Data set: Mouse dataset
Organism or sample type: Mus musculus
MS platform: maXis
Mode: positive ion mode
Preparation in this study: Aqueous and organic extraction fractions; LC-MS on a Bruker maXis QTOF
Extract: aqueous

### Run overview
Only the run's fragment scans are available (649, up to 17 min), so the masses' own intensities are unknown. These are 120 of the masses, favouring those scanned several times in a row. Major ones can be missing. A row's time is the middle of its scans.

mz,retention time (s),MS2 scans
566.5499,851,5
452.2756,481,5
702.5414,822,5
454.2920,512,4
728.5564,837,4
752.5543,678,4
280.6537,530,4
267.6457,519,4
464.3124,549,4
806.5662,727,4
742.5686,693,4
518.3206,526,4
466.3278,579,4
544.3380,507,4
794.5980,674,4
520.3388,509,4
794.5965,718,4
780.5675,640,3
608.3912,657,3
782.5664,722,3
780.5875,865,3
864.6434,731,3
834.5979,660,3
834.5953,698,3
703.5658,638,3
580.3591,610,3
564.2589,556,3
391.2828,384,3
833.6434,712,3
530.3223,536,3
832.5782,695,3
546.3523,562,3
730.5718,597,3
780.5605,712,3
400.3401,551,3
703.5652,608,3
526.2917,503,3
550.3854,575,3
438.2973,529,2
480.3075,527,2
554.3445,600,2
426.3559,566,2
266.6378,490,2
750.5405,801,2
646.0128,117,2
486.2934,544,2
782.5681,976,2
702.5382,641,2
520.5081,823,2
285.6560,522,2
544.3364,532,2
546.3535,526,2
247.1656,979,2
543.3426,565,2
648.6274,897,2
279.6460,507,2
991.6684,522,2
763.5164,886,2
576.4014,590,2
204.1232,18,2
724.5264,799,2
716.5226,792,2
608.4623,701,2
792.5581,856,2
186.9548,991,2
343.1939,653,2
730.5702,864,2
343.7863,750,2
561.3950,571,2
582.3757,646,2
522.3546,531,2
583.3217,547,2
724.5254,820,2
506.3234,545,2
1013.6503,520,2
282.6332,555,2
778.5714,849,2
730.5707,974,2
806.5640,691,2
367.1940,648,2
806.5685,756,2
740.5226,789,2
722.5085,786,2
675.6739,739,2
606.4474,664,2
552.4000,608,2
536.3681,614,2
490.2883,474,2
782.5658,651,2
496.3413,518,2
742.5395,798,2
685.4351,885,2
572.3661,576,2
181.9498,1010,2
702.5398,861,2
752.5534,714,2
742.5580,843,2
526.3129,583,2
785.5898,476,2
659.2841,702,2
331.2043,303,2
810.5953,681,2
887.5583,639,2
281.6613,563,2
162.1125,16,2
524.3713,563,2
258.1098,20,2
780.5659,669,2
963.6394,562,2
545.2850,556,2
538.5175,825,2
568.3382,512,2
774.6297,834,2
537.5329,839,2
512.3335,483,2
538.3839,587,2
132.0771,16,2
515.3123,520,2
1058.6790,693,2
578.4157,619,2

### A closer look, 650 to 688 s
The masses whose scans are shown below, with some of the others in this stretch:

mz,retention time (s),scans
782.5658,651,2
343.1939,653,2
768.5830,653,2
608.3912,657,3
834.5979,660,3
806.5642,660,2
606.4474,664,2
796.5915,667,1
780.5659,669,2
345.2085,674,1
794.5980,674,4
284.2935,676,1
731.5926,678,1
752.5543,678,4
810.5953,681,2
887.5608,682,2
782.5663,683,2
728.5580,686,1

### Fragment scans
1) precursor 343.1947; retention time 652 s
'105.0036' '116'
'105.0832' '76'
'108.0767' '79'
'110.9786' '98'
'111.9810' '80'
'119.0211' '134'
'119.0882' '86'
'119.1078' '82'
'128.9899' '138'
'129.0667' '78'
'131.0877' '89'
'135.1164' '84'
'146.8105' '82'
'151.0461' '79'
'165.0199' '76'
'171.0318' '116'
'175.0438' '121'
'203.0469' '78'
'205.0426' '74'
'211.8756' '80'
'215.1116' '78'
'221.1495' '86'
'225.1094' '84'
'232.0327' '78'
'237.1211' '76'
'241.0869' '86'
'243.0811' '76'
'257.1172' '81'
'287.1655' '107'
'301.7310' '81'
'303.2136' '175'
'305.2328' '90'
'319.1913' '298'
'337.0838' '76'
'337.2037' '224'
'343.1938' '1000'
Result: Low-mass fragments fit 135.1164 C10H15+.

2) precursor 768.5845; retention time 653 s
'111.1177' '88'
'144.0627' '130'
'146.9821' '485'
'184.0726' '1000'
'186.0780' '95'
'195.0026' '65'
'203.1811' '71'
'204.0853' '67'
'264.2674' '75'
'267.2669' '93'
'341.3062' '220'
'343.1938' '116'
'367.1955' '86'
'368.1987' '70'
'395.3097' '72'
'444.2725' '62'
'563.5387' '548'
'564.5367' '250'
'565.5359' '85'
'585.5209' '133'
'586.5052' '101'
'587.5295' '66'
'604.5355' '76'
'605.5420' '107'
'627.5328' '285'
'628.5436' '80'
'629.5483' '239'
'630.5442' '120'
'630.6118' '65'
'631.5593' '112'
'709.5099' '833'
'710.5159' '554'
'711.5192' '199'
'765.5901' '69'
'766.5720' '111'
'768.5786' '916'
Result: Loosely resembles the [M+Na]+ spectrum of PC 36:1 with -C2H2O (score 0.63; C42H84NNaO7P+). Mass differences fit C3H9N to 709.5099. Low-mass fragments fit 111.1177 C8H15+.

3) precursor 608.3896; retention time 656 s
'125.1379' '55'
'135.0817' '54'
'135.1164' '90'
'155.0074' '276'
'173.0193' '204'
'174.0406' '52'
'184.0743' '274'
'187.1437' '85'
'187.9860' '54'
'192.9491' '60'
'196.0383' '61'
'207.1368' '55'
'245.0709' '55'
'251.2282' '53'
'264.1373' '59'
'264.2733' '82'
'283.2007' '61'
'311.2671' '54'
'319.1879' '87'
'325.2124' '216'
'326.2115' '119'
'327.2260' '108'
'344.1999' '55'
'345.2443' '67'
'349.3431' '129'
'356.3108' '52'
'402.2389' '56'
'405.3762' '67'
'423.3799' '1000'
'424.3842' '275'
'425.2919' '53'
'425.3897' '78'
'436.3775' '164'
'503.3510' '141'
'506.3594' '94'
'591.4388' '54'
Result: A weak lead: LPS 24:1, C30H58NO9P, [M+H]+. Confidence 0.58.
Annotated peaks:
  135.1164 C10H15+
  173.0193 C3H10O6P+
  174.0406 C6H8NO5+
  207.1368 C13H19O2+
  283.2007 C13H32O4P+
  319.1879 C19H27O4+
  325.2124 C15H34O5P+
  326.2115 C21H28NO2+
  344.1999 C17H31NO4P+
  349.3431 C24H45O+
  402.2389 C20H37NO5P+
  423.3799 C27H51O3+
  436.3775 C27H50NO3+
  503.3510 C27H52O6P+
  506.3594 C26H53NO6P+

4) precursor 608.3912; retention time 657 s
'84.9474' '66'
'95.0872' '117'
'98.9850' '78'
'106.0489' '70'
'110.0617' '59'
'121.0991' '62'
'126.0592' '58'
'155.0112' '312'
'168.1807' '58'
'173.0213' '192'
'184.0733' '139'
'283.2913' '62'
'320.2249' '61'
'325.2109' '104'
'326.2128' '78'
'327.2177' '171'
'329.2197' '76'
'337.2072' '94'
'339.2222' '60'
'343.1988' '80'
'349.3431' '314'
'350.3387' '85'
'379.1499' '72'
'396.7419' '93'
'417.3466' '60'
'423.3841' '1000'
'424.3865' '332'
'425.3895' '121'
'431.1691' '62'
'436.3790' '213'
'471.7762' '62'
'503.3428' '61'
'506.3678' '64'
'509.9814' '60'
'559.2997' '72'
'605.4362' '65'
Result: A weak lead: LPS 24:1, C30H58NO9P, [M+H]+. Confidence 0.64.
Annotated peaks:
  98.9850 H4O4P+
  106.0489 C3H8NO3+
  173.0213 C3H10O6P+
  325.2109 C15H34O5P+
  326.2128 C21H28NO2+
  327.2177 C18H31O5+
  349.3431 C24H45O+
  350.3387 C23H44NO+
  379.1499 C16H28O8P+
  417.3466 C24H50O3P+
  423.3841 C27H51O3+
  436.3790 C27H50NO3+

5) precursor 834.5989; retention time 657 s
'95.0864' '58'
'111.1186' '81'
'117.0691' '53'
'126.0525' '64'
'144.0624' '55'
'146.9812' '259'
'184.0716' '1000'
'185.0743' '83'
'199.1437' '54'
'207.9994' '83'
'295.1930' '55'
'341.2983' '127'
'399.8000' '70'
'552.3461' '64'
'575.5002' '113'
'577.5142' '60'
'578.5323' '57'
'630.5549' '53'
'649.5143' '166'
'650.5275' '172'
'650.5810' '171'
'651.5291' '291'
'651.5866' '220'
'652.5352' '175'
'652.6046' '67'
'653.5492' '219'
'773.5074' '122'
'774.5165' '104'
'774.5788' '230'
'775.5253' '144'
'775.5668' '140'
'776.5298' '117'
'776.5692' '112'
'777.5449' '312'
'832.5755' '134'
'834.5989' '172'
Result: Probably PC 40:6, C48H84NO8P, as [M+H]+. Confidence 0.76.
Annotated peaks:
  95.0864 C7H11+
  117.0691 C9H9+
  207.9994 C5H7NO6P+
  552.3461 C30H51NO6P+
  575.5002 C37H67O4+
  578.5323 C40H68NO+
  652.6046 C44H78NO2+
  774.5165 C45H75O8P+•
  774.5788 C46H81NO6P+ (C2H4O2 lost)
  775.5253 C45H76O8P+ (C3H9N lost)
  775.5668 C46H80O7P+ (C2H5NO lost)
  776.5298 C45H77O8P+•
  776.5692 C46H81O7P+•
  777.5449 C45H78O8P+ (C3H7N lost)
  834.5989 precursor

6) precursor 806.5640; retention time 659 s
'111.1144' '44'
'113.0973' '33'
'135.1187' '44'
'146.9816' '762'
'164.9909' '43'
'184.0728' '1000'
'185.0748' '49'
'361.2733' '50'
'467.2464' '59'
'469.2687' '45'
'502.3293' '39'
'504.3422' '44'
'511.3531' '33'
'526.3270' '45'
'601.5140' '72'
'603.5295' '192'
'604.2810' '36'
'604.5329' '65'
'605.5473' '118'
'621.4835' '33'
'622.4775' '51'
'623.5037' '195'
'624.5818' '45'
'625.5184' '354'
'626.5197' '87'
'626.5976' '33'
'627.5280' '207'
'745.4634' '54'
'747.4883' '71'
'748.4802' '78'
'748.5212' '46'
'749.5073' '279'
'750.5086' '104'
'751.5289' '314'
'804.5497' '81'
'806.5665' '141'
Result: A weak lead: PC 38:6, C46H80NO8P, [M+H]+. Confidence 0.60.
Annotated peaks:
  361.2733 C23H37O3+
  469.2687 C25H42O6P+
  504.3422 C26H51NO6P+
  526.3270 C28H49NO6P+
  605.5473 C39H73O4+
  748.5212 C43H75NO7P+ (C3H6O lost)
  749.5073 C43H74O8P+ (C3H7N lost)
  751.5289 C43H76O8P+ (C3H5N lost)
  806.5665 precursor

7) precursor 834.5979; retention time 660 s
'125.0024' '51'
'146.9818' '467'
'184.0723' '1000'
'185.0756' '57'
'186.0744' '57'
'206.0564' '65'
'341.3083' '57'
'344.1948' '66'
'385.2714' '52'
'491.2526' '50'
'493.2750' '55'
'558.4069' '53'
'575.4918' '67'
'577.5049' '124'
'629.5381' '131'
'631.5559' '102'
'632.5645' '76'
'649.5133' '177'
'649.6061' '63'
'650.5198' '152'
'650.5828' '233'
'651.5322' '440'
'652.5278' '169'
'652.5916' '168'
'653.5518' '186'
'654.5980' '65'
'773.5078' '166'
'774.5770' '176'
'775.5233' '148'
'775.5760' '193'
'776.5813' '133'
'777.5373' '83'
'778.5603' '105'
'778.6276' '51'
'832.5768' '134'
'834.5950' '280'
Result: Probably PC 40:6, C48H84NO8P, as [M+H]+. Confidence 0.76.
Annotated peaks:
  206.0564 C7H13NO4P+
  491.2526 C27H40O6P+
  558.4069 C34H57NO3P+
  774.5770 C46H81NO6P+ (C2H4O2 lost)
  775.5233 C45H76O8P+ (C3H9N lost)
  777.5373 C45H78O8P+ (C3H7N lost)
  834.5950 precursor

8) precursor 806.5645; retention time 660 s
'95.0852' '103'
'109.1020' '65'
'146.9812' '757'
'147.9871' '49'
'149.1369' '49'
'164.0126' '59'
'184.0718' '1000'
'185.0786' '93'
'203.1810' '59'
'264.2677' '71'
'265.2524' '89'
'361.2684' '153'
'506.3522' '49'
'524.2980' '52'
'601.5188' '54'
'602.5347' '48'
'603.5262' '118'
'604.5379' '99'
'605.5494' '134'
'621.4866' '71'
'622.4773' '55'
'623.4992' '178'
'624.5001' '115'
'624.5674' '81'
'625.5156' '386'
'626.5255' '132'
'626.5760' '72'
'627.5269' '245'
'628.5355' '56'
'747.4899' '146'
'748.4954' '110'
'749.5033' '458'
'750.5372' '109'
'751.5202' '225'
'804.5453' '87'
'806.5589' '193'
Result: A weak lead: PC 38:6, C46H80NO8P, [M+H]+. Confidence 0.59.
Annotated peaks:
  95.0852 C7H11+
  109.1020 C8H13+
  264.2677 C18H34N+
  265.2524 C18H33O+
  601.5188 C39H69O4+
  604.5379 C35H75NO4P+
  605.5494 C39H73O4+
  624.5001 C40H66NO4+
  747.4899 C43H72O8P+ (C3H9N lost)
  748.4954 C42H71NO8P+ (C4H10 lost)
  749.5033 C42H72NO8P+•
  750.5372 C43H77NO7P+ (C3H4O lost)
  751.5202 C43H76O8P+ (C3H5N lost)
  806.5589 precursor

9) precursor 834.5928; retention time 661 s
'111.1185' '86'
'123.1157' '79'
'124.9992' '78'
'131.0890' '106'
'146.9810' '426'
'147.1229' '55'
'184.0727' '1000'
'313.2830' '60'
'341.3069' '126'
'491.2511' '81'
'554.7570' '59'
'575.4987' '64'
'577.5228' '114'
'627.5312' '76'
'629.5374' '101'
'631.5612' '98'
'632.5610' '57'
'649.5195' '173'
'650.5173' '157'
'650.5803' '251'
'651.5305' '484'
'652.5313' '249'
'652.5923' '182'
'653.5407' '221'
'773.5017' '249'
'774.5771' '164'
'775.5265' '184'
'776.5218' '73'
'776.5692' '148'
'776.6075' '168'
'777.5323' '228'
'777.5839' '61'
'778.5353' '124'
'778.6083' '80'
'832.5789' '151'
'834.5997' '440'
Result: A weak lead: PC 40:6, C48H84NO8P, [M+H]+. This scan alone may not settle the call. Confidence 0.66.
Annotated peaks:
  123.1157 C9H15+
  124.9992 C2H6O4P+
  575.4987 C37H67O4+
  627.5312 C41H71O4+
  632.5610 C40H74NO4+
  774.5771 C46H81NO6P+ (C2H4O2 lost)
  775.5265 C45H76O8P+ (C3H9N lost)
  776.5218 C44H75NO8P+ (C4H10 lost)
  776.5692 C46H81O7P+•
  777.5323 C44H76NO8P+•
  777.5839 C46H82O7P+ (C2H3NO lost)
  778.5353 C44H77NO8P+ (C4H8 lost)
  778.6083 C46H85NO6P+ (C2O2 lost)
  834.5997 precursor

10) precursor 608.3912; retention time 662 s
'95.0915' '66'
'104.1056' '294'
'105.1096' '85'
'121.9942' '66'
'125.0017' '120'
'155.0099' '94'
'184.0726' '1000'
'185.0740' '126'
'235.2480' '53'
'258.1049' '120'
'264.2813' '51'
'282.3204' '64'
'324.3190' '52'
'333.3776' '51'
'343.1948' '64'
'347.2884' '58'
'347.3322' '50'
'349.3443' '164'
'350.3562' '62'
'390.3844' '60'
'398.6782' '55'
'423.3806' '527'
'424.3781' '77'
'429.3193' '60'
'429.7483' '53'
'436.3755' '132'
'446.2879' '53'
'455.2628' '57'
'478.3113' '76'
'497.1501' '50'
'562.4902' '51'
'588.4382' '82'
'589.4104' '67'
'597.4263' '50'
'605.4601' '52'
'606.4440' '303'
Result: Ion C30H59NO9P+, likely [M+H]+ of C30H58NO9P; structure open. Confidence 0.76.
Annotated peaks:
  104.1056 C5H14NO+
  155.0099 C3H8O5P+
  347.3322 C24H43O+
  349.3443 C24H45O+
  423.3806 C27H51O3+
  424.3781 C26H50NO3+
  429.3193 C24H45O6+
  436.3755 C27H50NO3+
  446.2879 C19H45NO8P+

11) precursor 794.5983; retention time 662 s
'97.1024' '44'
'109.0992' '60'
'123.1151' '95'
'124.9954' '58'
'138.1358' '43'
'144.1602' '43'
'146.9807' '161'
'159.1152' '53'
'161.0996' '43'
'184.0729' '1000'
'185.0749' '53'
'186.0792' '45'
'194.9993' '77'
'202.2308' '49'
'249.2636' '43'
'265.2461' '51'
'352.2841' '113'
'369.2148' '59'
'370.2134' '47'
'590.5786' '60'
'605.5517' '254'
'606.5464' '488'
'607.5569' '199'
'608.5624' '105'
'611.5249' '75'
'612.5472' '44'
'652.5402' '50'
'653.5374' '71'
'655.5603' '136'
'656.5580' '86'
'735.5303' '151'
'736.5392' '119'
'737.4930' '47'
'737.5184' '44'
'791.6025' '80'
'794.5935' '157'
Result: Ion formula probably C44H86NNaO7P+. Confidence 0.51.
Annotated peaks:
  146.9807 C2H5NaO4P+
  369.2148 C18H35NaO4P+
  735.5303 C41H77NaO7P+ (C3H9N lost)
  794.5935 precursor

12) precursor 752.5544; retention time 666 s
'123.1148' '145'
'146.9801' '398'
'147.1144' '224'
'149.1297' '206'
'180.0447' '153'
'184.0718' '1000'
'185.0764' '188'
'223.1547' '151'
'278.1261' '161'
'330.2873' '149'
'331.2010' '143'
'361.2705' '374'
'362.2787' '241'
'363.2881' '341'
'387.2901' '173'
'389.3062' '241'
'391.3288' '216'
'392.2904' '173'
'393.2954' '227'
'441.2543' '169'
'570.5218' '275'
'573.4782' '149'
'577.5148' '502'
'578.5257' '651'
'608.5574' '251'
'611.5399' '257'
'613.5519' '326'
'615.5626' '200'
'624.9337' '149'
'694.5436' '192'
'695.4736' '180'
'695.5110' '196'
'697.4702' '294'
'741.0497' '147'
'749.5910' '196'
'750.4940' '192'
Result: Ion formula probably C41H80NNaO7P+. This ion alone may not settle the call. Confidence 0.74.
Annotated peaks:
  387.2901 C25H39O3+
  389.3062 C25H41O3+
  393.2954 C22H42NaO4+
  613.5519 C39H74NaO3+

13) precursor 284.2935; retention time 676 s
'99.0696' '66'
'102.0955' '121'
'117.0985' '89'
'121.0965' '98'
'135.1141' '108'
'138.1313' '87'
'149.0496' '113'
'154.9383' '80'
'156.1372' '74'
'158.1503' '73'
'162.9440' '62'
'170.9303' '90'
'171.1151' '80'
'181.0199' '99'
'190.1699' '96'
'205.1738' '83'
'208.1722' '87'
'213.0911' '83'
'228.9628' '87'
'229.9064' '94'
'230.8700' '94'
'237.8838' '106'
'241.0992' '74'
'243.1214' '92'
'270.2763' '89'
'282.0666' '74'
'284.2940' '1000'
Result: Ion formula probably C18H38NO+.

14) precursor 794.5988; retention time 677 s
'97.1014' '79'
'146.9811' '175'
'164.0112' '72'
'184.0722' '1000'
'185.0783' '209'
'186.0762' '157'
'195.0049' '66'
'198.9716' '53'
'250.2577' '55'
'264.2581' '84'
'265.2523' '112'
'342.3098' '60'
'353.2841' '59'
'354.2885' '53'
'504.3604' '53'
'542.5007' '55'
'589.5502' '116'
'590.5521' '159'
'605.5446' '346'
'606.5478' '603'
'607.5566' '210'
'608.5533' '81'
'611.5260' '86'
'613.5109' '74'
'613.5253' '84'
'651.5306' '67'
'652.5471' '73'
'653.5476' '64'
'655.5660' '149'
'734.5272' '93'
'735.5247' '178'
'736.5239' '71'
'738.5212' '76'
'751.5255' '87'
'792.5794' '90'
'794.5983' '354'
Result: Ion formula probably C44H86NNaO7P+. Confidence 0.51. Likely class: Glycerophospholipids.
Annotated peaks:
  97.1014 C7H13+
  146.9811 C2H5NaO4P+
  265.2523 C18H33O+
  342.3098 C22H41NNa+
  353.2841 C25H37O+
  504.3604 C28H52NNaO3P+
  590.5521 C38H72NO3+
  613.5253 C35H75NaO4P+
  735.5247 C41H77NaO7P+ (C3H9N lost)
  736.5239 C40H76NNaO7P+ (C4H10 lost)
  794.5983 precursor

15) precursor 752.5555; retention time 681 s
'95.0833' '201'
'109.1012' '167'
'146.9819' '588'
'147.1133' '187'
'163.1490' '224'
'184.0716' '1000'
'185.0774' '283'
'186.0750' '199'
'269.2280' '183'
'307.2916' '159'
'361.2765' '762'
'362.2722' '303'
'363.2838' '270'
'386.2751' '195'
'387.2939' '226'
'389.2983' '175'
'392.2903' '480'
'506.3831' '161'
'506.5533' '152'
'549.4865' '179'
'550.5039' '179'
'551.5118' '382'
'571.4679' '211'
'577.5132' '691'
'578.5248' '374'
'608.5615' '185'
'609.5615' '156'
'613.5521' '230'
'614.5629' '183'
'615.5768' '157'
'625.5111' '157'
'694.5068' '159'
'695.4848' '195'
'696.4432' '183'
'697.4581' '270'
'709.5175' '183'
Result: Ion formula probably C43H79NO7P+. Confidence 0.67.
Annotated peaks:
  109.1012 C8H13+
  163.1490 C12H19+
  361.2765 C26H35N+•
  387.2939 C28H37N+•
  392.2903 C20H43NO4P+
  549.4865 C35H65O4+
  571.4679 C37H63O4+
  608.5615 C38H74NO4+
  609.5615 C42H73O2+
  613.5521 C41H73O3+
  695.4848 C39H70NO7P+•
  709.5175 C41H74O7P+ (C2H5N lost)

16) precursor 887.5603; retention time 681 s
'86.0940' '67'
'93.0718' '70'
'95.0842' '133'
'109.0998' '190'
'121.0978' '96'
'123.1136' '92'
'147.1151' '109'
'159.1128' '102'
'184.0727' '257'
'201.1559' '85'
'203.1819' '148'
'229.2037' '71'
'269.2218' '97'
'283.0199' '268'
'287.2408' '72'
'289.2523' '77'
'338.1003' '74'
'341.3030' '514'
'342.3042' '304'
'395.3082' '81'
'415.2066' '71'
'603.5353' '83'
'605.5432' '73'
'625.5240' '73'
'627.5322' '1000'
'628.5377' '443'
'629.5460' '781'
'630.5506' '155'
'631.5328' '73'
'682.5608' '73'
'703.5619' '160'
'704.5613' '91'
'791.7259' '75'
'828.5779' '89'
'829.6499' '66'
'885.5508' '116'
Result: A weak lead: PI 38:4, C47H83O13P, [M+H]+. Confidence 0.58.
Annotated peaks:
  95.0842 C7H11+
  109.0998 C8H13+
  283.0199 C8H12O9P+
  289.2523 C20H33O+
  341.3030 C21H41O3+
  603.5353 C39H71O4+
  627.5322 C41H71O4+
  629.5460 C41H73O4+
  703.5619 C40H80O7P+

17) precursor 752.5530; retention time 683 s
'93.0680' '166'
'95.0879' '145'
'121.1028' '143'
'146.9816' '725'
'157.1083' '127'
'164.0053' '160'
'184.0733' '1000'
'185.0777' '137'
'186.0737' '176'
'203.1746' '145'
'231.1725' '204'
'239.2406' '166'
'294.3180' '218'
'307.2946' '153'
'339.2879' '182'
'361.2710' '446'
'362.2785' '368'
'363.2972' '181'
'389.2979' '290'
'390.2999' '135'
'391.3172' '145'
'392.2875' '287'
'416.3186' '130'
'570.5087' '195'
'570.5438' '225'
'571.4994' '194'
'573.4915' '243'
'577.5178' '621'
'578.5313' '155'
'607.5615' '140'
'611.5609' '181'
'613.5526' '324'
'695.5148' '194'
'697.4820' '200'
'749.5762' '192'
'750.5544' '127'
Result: Ion formula probably C41H80NNaO7P+. This ion alone may not settle the call. Confidence 0.78.
Annotated peaks:
  146.9816 C2H5NaO4P+
  186.0737 C6H13NNaO4+
  307.2946 C19H40NaO+
  570.5438 C35H72NO4+
  578.5313 C40H68NO+
  613.5526 C39H74NaO3+

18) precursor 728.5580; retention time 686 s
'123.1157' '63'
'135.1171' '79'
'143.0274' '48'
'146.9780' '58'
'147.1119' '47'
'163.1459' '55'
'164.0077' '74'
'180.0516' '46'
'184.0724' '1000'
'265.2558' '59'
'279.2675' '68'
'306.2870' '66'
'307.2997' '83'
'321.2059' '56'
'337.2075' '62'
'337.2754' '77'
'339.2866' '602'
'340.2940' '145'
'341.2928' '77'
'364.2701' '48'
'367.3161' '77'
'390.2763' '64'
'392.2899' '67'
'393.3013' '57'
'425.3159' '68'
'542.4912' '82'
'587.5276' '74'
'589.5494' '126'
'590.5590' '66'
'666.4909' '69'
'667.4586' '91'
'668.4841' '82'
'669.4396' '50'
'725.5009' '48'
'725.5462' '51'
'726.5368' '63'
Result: Ion formula probably C41H79NO7P+. Confidence 0.59.
Annotated peaks:
  123.1157 C9H15+
  135.1171 C10H15+
  279.2675 C19H35O+
  307.2997 C21H39O+
  321.2059 C19H29O4+
  339.2866 C21H39O3+
  392.2899 C20H43NO4P+
  425.3159 C25H46O3P+
  542.4912 C36H64NO2+

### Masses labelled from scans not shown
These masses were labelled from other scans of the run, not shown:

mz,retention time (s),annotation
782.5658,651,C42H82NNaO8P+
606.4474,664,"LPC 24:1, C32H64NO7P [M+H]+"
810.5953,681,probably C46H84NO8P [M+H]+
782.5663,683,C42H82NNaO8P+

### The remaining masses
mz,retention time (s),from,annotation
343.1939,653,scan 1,unknown
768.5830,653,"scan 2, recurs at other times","unknown (perhaps background, or a peak's tail)"
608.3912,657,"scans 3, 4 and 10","tentatively LPS 24:1, C30H58NO9P [M+H]+"
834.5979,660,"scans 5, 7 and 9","likely PC 40:6, C48H84NO8P [M+H]+"
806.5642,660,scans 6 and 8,"tentatively PC 38:6, C46H80NO8P [M+H]+"
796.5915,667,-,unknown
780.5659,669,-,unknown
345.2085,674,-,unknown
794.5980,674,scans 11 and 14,tentatively C44H86NNaO7P+
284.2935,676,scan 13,tentatively C18H38NO+
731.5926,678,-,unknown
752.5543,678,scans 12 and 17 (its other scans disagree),tentatively C41H80NNaO7P+
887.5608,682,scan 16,"tentatively PI 38:4, C47H83O13P [M+H]+"
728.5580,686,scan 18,tentatively C41H79NO7P+